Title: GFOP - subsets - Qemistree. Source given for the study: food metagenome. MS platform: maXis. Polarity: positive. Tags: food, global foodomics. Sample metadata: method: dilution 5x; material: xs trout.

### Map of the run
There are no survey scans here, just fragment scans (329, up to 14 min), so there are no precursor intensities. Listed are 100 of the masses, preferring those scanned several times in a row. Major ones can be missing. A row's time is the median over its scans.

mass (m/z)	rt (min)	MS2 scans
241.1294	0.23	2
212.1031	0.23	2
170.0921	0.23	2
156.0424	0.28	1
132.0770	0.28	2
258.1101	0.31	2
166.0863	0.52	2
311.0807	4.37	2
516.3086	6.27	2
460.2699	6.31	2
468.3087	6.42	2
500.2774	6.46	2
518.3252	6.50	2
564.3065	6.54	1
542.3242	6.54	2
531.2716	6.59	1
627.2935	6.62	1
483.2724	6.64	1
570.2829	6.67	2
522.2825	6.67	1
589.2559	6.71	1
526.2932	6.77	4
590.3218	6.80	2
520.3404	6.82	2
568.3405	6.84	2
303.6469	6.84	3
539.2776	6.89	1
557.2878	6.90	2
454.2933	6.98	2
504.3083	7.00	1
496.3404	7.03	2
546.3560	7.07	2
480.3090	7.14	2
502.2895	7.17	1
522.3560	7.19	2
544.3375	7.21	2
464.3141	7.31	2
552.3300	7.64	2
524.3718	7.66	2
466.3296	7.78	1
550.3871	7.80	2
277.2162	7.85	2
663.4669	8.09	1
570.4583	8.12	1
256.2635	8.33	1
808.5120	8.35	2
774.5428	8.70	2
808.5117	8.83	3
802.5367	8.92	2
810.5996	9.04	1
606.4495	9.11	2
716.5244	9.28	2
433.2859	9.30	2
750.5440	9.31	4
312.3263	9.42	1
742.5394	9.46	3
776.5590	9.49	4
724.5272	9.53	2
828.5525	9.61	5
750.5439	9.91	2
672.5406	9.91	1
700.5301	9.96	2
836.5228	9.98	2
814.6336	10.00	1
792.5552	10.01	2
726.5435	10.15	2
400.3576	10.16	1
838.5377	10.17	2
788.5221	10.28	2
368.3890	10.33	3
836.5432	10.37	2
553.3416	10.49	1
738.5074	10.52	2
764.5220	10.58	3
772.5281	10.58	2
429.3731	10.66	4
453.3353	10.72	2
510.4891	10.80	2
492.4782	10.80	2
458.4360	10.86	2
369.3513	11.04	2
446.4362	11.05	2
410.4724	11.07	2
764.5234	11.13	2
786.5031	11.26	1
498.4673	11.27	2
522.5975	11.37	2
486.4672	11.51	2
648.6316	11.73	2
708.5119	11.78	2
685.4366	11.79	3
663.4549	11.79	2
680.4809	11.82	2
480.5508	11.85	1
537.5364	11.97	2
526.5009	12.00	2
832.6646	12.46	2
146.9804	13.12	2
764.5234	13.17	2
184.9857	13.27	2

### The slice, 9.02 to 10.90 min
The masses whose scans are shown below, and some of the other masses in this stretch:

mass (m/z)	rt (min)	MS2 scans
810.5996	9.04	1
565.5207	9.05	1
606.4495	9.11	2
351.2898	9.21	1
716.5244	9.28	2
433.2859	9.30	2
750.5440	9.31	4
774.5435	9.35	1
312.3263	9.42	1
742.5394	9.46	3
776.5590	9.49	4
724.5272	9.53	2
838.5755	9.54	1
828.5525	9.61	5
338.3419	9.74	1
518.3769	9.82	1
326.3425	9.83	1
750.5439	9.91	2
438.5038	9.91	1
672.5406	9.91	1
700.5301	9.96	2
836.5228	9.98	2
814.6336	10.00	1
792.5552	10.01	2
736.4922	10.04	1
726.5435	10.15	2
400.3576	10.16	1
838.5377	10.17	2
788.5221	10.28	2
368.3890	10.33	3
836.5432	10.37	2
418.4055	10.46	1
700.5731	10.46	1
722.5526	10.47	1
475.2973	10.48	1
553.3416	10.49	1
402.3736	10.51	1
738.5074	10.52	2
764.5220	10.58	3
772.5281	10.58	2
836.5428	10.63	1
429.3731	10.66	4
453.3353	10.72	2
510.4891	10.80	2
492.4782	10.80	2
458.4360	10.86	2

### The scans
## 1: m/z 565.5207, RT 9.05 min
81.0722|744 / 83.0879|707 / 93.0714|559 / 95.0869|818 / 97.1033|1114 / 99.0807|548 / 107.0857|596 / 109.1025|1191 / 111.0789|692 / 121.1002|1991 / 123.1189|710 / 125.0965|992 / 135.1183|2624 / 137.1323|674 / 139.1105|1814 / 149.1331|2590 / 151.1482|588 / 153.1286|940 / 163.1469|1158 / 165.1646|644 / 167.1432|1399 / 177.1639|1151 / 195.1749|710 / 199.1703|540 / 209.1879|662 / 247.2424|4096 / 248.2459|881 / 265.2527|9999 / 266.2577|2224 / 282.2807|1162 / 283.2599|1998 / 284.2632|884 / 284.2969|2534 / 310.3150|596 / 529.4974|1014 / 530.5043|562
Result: Ion formula C36H69O4+; adduct and structure open. Likely class: Fatty Acyls. A better scan would help confirm this.
Peaks: 99.0807: C6H11O+; 107.0857: C8H11+; 109.1025: C8H13+; 125.0965: C8H13O+; 135.1183: C10H15+; 137.1323: C10H17+; 149.1331: C11H17+; 151.1482: C11H19+; 153.1286: C10H17O+; 165.1646: C12H21+; 167.1432: C11H19O+; 177.1639: C13H21+; 195.1749: C13H23O+; 199.1703: C12H23O2+; 247.2424: C18H31+; 265.2527: C18H33O+

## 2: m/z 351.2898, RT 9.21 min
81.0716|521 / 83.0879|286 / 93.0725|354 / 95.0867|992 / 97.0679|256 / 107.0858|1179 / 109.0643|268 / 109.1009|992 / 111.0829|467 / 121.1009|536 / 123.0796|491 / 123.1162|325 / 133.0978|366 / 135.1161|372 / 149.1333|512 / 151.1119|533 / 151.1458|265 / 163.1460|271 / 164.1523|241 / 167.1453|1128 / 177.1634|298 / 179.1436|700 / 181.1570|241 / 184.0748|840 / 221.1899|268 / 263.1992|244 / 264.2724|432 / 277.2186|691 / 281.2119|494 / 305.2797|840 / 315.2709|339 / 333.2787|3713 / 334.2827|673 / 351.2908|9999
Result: Ion formula C22H39O3+; adduct and structure open. A better scan would help confirm this.

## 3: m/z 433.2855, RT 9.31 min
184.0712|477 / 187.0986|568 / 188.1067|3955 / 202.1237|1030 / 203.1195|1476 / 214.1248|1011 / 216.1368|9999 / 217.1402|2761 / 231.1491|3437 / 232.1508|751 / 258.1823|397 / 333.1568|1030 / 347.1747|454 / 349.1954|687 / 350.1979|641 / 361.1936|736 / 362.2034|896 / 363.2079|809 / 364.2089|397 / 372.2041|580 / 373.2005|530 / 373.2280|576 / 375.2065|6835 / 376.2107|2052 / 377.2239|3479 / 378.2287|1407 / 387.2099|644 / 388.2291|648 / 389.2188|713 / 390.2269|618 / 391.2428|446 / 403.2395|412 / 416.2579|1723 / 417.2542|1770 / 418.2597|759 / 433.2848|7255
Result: Precursor loses C4H8 to 377.2239. Tentative formulas, best first: C20H41N4O4S+ 0.09. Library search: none.

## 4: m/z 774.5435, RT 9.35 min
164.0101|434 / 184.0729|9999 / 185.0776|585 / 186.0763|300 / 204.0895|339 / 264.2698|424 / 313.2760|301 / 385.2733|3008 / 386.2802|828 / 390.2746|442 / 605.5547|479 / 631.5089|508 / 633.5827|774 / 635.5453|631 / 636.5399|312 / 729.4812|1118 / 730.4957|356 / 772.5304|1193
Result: Best ion formula, uncertain: C45H77NO7P+. Likely class: Glycerophospholipids.
Peaks: 264.2698: C18H34N+; 385.2733: C18H42O6P+

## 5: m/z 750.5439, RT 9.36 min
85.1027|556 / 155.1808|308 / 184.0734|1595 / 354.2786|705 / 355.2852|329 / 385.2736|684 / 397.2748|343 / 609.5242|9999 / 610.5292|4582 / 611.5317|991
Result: Ion formula C43H77NO7P+; adduct and structure open.

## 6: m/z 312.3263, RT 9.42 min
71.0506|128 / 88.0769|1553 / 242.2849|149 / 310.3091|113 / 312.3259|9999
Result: Ion formula C20H42NO+; adduct and structure open. A better scan would help confirm this.
Peaks: 88.0769: C4H10NO+; 242.2849: C16H36N+ loss of C4H6O; 312.3259: precursor

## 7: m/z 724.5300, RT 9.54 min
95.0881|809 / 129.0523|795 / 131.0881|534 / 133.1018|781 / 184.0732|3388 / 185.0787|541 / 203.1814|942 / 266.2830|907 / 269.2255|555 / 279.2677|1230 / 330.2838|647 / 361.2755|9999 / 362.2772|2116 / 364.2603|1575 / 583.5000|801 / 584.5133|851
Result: Ion formula C41H75NO7P+; adduct and structure open. Likely class: Glycerophospholipids. A better scan would help confirm this.
Peaks: 133.1018: C10H13+; 361.2755: C23H37O3+

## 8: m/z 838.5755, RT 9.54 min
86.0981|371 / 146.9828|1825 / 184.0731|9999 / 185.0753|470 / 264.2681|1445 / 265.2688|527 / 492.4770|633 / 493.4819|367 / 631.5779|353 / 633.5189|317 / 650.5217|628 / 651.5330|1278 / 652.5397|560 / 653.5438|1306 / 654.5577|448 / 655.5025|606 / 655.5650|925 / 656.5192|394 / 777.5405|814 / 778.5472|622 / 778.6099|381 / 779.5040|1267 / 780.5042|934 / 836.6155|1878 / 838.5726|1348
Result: Likely formula C50H82NO8P ([M+H-H2O]+, ion C50H81NO7P+). Likely class: Glycerophospholipids.
Peaks: 779.5040: C47H72O7P+ loss of C3H9N; 838.5726: precursor

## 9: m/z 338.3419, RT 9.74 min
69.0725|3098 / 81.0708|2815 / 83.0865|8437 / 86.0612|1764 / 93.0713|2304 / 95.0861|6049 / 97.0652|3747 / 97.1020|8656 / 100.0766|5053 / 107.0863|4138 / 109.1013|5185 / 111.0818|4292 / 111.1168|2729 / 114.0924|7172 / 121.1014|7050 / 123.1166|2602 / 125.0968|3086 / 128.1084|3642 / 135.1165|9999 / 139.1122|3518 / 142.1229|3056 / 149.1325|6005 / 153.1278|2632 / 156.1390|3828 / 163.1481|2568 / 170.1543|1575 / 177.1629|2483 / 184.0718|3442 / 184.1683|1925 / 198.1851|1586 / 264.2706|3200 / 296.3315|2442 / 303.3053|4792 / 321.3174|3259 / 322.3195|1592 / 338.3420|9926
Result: Precursor loses NH3 to 321.3174, H2O + NH3 to 303.3053, C2H2O to 296.3315. Small ions: 170.1543 C10H20NO+, 156.1390 C9H18NO+, 153.1278 C10H17O+, 142.1229 C8H16NO+, 139.1122 C9H15O+, 125.0968 C8H13O+, 123.1166 C9H15+, 121.1014 C9H13+, 111.1168 C8H15+, 109.1013 C8H13+, 107.0863 C8H11+, 100.0766 C5H10NO+, 97.1020 C7H13+, 97.0652 C6H9O+, 95.0861 C7H11+. No formula scored well. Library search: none.

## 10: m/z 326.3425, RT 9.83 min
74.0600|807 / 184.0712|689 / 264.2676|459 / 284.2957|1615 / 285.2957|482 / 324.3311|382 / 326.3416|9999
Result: Precursor loses C3H6 to 284.2957. Small ions: 74.0600 C3H8NO+. No formula scored well. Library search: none.

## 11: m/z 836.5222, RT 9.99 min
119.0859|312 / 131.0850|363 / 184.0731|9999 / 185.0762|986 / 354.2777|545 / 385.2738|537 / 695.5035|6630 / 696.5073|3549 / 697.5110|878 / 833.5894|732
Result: Best ion formula, uncertain: C49H75NO8P+. Likely class: Glycerophospholipids.
Peaks: 354.2777: C17H41NO4P+

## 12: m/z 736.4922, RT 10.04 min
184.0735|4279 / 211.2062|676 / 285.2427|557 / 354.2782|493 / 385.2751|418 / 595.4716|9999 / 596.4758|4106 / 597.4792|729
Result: Ion formula C41H71NO8P+; adduct and structure open.

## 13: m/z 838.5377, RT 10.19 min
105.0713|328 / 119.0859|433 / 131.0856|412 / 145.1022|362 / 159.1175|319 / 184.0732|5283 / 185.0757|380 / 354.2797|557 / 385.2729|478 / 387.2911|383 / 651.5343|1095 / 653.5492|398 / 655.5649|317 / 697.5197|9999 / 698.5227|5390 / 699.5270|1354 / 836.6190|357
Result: Ion formula C49H77NO8P+; adduct and structure open.

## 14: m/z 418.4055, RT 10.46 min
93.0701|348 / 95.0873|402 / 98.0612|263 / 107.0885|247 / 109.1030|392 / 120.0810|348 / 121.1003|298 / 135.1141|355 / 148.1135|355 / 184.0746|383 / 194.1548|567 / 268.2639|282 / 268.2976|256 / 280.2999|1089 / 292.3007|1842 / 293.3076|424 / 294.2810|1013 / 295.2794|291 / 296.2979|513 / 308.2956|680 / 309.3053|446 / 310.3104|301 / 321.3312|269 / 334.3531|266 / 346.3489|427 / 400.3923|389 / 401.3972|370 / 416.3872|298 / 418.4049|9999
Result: Best ion formula, uncertain: C28H52NO+.
Peaks: 93.0701: C7H9+; 98.0612: C5H8NO+; 120.0810: C8H10N+; 148.1135: C10H14N+; 194.1548: C12H20NO+; 268.2639: C17H34NO+; 280.2999: C19H38N+; 292.3007: C20H38N+; 294.2810: C19H36NO+; 308.2956: C20H38NO+; 310.3104: C20H40NO+; 346.3489: C24H44N+ loss of C4H8O; 418.4049: precursor

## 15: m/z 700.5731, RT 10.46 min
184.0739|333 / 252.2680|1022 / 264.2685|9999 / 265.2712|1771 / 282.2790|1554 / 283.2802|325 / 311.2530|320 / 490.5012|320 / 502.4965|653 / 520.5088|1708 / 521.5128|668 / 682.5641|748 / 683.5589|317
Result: Fragments are those of a hexosylceramide. Mass fits HexCer 18:1;O2/16:0, C40H77NO8, as [M+H]+.
Peaks: 264.2685: C18H34N+; 520.5088: C34H66NO2+; 682.5641: C40H76NO7+ loss of H2O

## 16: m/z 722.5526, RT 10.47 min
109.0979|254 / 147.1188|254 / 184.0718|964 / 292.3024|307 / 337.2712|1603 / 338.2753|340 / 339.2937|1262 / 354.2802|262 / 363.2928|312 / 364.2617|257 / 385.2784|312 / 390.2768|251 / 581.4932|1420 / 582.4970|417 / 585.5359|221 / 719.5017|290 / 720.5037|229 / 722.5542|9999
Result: Elutes with scan 15, and together they fit one molecule, C40H77NO8, as [M+H]+ there and [M+Na]+ here. From this scan alone: Tentative formulas, best first: C37H76N3O10+ 0.20. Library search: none.

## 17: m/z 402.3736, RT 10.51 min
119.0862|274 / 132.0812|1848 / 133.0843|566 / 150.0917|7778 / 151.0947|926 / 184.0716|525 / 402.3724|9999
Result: Likely formula C27H47NO ([M+H]+, ion C27H48NO+).
Possible structures for C27H47NO [M+H]+ (probability): N-octadecyl-3-phenylpropanamide, CCCCCCCCCCCCCCCCCCNC(=O)CCc1ccccc1 18%; CCCCCCCCCCCCCCCCCCNC(=O)c1ccc(CC)cc1 (in silico) 11%; none of these 71%
Peaks: 132.0812: C9H10N+; 150.0917: C9H12NO+; 402.3724: precursor

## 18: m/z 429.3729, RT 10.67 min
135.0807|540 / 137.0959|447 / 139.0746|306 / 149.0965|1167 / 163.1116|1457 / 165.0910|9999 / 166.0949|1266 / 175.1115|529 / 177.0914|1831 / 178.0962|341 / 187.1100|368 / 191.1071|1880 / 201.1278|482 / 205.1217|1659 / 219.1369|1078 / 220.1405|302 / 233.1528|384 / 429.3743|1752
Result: Likely formula C29H48O2 ([M+H]+, ion C29H49O2+). Likely class: Prenol lipids.
Peaks: 135.0807: C9H11O+; 137.0959: C9H13O+; 149.0965: C10H13O+; 163.1116: C11H15O+; 165.0910: C10H13O2+; 175.1115: C12H15O+; 177.0914: C11H13O2+; 191.1071: C12H15O2+; 201.1278: C14H17O+; 429.3743: precursor

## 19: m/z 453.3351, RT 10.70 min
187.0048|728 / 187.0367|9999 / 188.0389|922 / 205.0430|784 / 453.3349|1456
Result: Best ion formula, uncertain: C28H46NaO3+.
Possible structures for C28H46O3 [M+Na]+ (probability): Cc1c(O)cc2c(c1C=O)OC(C)(CCCC(C)CCCC(C)CCCC(C)C)CC2 11%; Cc1cc(O)c(C=O)c2c1OC(C)(CCCC(C)CCCC(C)CCCC(C)C)CC2 10%; CC(=O)c1c(O)ccc2c1OC(C)(CCCC(C)CCCC(C)CCCC(C)C)CC2 6%; CC(=O)c1cc2c(cc1O)OC(C)(CCCC(C)CCCC(C)CCCC(C)C)CC2 4%; none of these 69%
Peaks: 187.0367: C9H8NaO3+; 453.3349: precursor

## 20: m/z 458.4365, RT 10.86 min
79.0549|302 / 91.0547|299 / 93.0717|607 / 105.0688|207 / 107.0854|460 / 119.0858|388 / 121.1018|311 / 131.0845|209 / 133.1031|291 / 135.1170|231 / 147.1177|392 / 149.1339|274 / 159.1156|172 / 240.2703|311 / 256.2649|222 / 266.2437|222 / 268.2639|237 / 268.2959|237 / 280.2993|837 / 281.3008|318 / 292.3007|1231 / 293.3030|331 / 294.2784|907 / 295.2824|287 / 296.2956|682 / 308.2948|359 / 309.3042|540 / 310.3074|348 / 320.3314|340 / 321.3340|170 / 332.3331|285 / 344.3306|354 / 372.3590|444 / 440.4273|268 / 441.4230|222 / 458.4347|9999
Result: Best ion formula, uncertain: C31H56NO+. A better scan would help confirm this.
Peaks: 79.0549: C6H7+; 91.0547: C7H7+; 107.0854: C8H11+; 119.0858: C9H11+; 121.1018: C9H13+; 135.1170: C10H15+; 147.1177: C11H15+; 149.1339: C11H17+; 240.2703: C16H34N+; 256.2649: C16H34NO+; 268.2639: C17H34NO+; 292.3007: C20H38N+; 296.2956: C19H38NO+; 308.2948: C20H38NO+; 320.3314: C22H42N+; 332.3331: C23H42N+; 440.4273: C31H54N+ loss of H2O; 458.4347: precursor

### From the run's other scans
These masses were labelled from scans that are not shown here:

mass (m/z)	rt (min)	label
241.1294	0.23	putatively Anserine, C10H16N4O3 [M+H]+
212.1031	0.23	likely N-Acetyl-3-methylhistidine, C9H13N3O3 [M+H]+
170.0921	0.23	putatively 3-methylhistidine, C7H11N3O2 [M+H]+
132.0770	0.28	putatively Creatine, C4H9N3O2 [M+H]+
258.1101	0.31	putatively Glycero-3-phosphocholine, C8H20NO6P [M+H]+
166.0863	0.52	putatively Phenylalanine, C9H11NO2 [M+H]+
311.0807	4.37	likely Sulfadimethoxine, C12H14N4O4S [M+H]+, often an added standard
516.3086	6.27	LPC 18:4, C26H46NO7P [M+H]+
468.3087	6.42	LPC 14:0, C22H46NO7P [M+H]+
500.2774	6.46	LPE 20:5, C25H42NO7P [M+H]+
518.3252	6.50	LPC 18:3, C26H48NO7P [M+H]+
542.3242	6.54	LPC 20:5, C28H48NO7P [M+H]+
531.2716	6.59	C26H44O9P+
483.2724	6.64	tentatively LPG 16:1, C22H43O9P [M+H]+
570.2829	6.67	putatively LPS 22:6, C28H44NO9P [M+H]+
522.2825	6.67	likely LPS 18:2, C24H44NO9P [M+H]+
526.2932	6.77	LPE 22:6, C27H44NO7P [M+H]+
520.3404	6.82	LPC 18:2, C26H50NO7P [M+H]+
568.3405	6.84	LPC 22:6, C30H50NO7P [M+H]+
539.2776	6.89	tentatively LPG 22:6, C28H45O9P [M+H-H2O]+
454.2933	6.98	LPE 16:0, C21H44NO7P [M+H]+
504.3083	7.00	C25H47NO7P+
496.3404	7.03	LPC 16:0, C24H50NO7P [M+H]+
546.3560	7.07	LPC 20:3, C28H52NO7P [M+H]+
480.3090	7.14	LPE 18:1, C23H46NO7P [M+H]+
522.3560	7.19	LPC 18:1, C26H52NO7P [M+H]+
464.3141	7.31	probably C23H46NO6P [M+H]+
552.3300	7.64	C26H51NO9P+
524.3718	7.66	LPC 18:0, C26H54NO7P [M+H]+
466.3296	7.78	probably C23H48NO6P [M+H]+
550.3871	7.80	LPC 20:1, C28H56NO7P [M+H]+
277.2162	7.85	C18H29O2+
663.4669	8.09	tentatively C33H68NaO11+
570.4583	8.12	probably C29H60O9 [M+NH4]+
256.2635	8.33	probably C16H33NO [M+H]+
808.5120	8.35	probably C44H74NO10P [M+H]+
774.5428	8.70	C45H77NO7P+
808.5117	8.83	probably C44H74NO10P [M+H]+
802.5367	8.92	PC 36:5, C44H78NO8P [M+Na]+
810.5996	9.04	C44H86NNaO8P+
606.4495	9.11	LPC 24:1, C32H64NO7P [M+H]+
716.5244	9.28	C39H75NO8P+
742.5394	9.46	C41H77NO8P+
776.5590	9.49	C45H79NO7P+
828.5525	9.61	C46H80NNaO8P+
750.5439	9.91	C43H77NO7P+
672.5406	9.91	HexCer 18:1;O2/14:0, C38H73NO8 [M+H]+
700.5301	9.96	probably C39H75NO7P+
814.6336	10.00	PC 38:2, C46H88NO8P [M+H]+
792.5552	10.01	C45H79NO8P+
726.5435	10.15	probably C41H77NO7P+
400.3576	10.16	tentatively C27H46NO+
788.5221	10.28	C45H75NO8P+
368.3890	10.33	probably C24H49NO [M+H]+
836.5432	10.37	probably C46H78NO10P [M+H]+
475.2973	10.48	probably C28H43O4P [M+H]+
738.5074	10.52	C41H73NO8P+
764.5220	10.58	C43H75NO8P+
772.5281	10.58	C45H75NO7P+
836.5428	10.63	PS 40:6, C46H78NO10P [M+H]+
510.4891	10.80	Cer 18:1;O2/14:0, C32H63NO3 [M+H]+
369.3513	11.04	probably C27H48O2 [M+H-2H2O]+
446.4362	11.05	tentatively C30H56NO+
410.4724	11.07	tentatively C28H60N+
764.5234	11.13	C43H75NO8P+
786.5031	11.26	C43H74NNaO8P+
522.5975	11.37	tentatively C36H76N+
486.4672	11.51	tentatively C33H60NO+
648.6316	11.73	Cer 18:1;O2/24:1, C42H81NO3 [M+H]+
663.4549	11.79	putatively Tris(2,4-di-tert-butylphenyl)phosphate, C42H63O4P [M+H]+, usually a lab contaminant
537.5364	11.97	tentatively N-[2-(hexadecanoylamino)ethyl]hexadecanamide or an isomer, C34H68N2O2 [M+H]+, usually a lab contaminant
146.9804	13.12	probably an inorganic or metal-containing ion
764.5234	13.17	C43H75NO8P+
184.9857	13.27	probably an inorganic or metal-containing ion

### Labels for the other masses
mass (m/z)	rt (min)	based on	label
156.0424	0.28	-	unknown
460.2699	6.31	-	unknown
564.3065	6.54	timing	probably [M+Na]+ of the molecule that gives 542.3242 (LPC 20:5)
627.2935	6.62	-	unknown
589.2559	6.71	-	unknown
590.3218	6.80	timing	probably [M+Na]+ of the molecule that gives 568.3405 (LPC 22:6)
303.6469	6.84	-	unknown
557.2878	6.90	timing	probably [M+H]+ of the molecule that gives 539.2776 (tentatively LPG 22:6)
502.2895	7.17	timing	probably [M+Na]+ of the molecule that gives 480.3090 (LPE 18:1)
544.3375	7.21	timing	probably [M+Na]+ of the molecule that gives 522.3560 (LPC 18:1)
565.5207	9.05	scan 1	probably C36H69O4+
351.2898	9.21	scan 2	probably C22H39O3+
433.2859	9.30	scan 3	unknown
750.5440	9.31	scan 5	probably C43H77NO7P+
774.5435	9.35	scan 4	tentatively C45H77NO7P+
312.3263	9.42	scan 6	probably C20H42NO+
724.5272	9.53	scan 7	probably C41H75NO7P+
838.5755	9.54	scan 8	probably C50H82NO8P [M+H-H2O]+
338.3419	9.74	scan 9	unknown
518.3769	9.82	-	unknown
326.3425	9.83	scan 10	unknown
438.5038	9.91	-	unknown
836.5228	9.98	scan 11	tentatively C49H75NO8P+
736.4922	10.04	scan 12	probably C41H71NO8P+
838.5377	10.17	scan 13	probably C49H77NO8P+
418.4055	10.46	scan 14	tentatively C28H52NO+
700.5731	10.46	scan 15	HexCer 18:1;O2/16:0, C40H77NO8 [M+H]+
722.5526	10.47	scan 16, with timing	probably [M+Na]+ of the molecule that gives 700.5731 (HexCer 18:1;O2/16:0)
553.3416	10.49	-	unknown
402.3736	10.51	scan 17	probably C27H47NO [M+H]+
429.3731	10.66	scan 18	probably C29H48O2 [M+H]+
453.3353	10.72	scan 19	tentatively C28H46NaO3+
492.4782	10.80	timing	probably [M+H-H2O]+ of the molecule that gives 510.4891 (Cer 18:1;O2/14:0)
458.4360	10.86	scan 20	tentatively C31H56NO+
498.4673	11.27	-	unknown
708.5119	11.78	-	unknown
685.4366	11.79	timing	probably [M+Na]+ of the molecule that gives 663.4549 (putatively Tris(2,4-di-tert-butylphenyl)phosphate), usually a lab contaminant
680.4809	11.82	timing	probably [M+NH4]+ of the molecule that gives 663.4549 (putatively Tris(2,4-di-tert-butylphenyl)phosphate), usually a lab contaminant
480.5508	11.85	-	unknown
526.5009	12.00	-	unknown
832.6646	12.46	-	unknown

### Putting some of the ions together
- At 6.54 min, 2 masses probably come from one molecule, LPC 20:5 (C28H48NO7P): 542.3242 [M+H]+ and 564.3065 [M+Na]+.
- At 6.84 min, 2 masses probably come from one molecule, LPC 22:6 (C30H50NO7P): 568.3405 [M+H]+ and 590.3218 [M+Na]+.
- At 6.89 min, 2 masses probably come from one molecule, tentatively LPG 22:6 (C28H45O9P): 539.2776 [M+H-H2O]+ and 557.2878 [M+H]+.
- At 7.14 min, 2 masses probably come from one molecule, LPE 18:1 (C23H46NO7P): 480.3090 [M+H]+ and 502.2895 [M+Na]+.
- At 7.19 min, 2 masses probably come from one molecule, LPC 18:1 (C26H52NO7P): 522.3560 [M+H]+ and 544.3375 [M+Na]+.
- At 10.46 min, 2 masses probably come from one molecule, HexCer 18:1;O2/16:0 (C40H77NO8): 700.5731 [M+H]+ and 722.5526 [M+Na]+.
- At 10.80 min, 2 masses probably come from one molecule, Cer 18:1;O2/14:0 (C32H63NO3): 510.4891 [M+H]+ and 492.4782 [M+H-H2O]+.
- At 11.79 min, 3 masses probably come from one molecule, putatively Tris(2,4-di-tert-butylphenyl)phosphate (C42H63O4P), usually a lab contaminant: 663.4549 [M+H]+, 685.4366 [M+Na]+ and 680.4809 [M+NH4]+.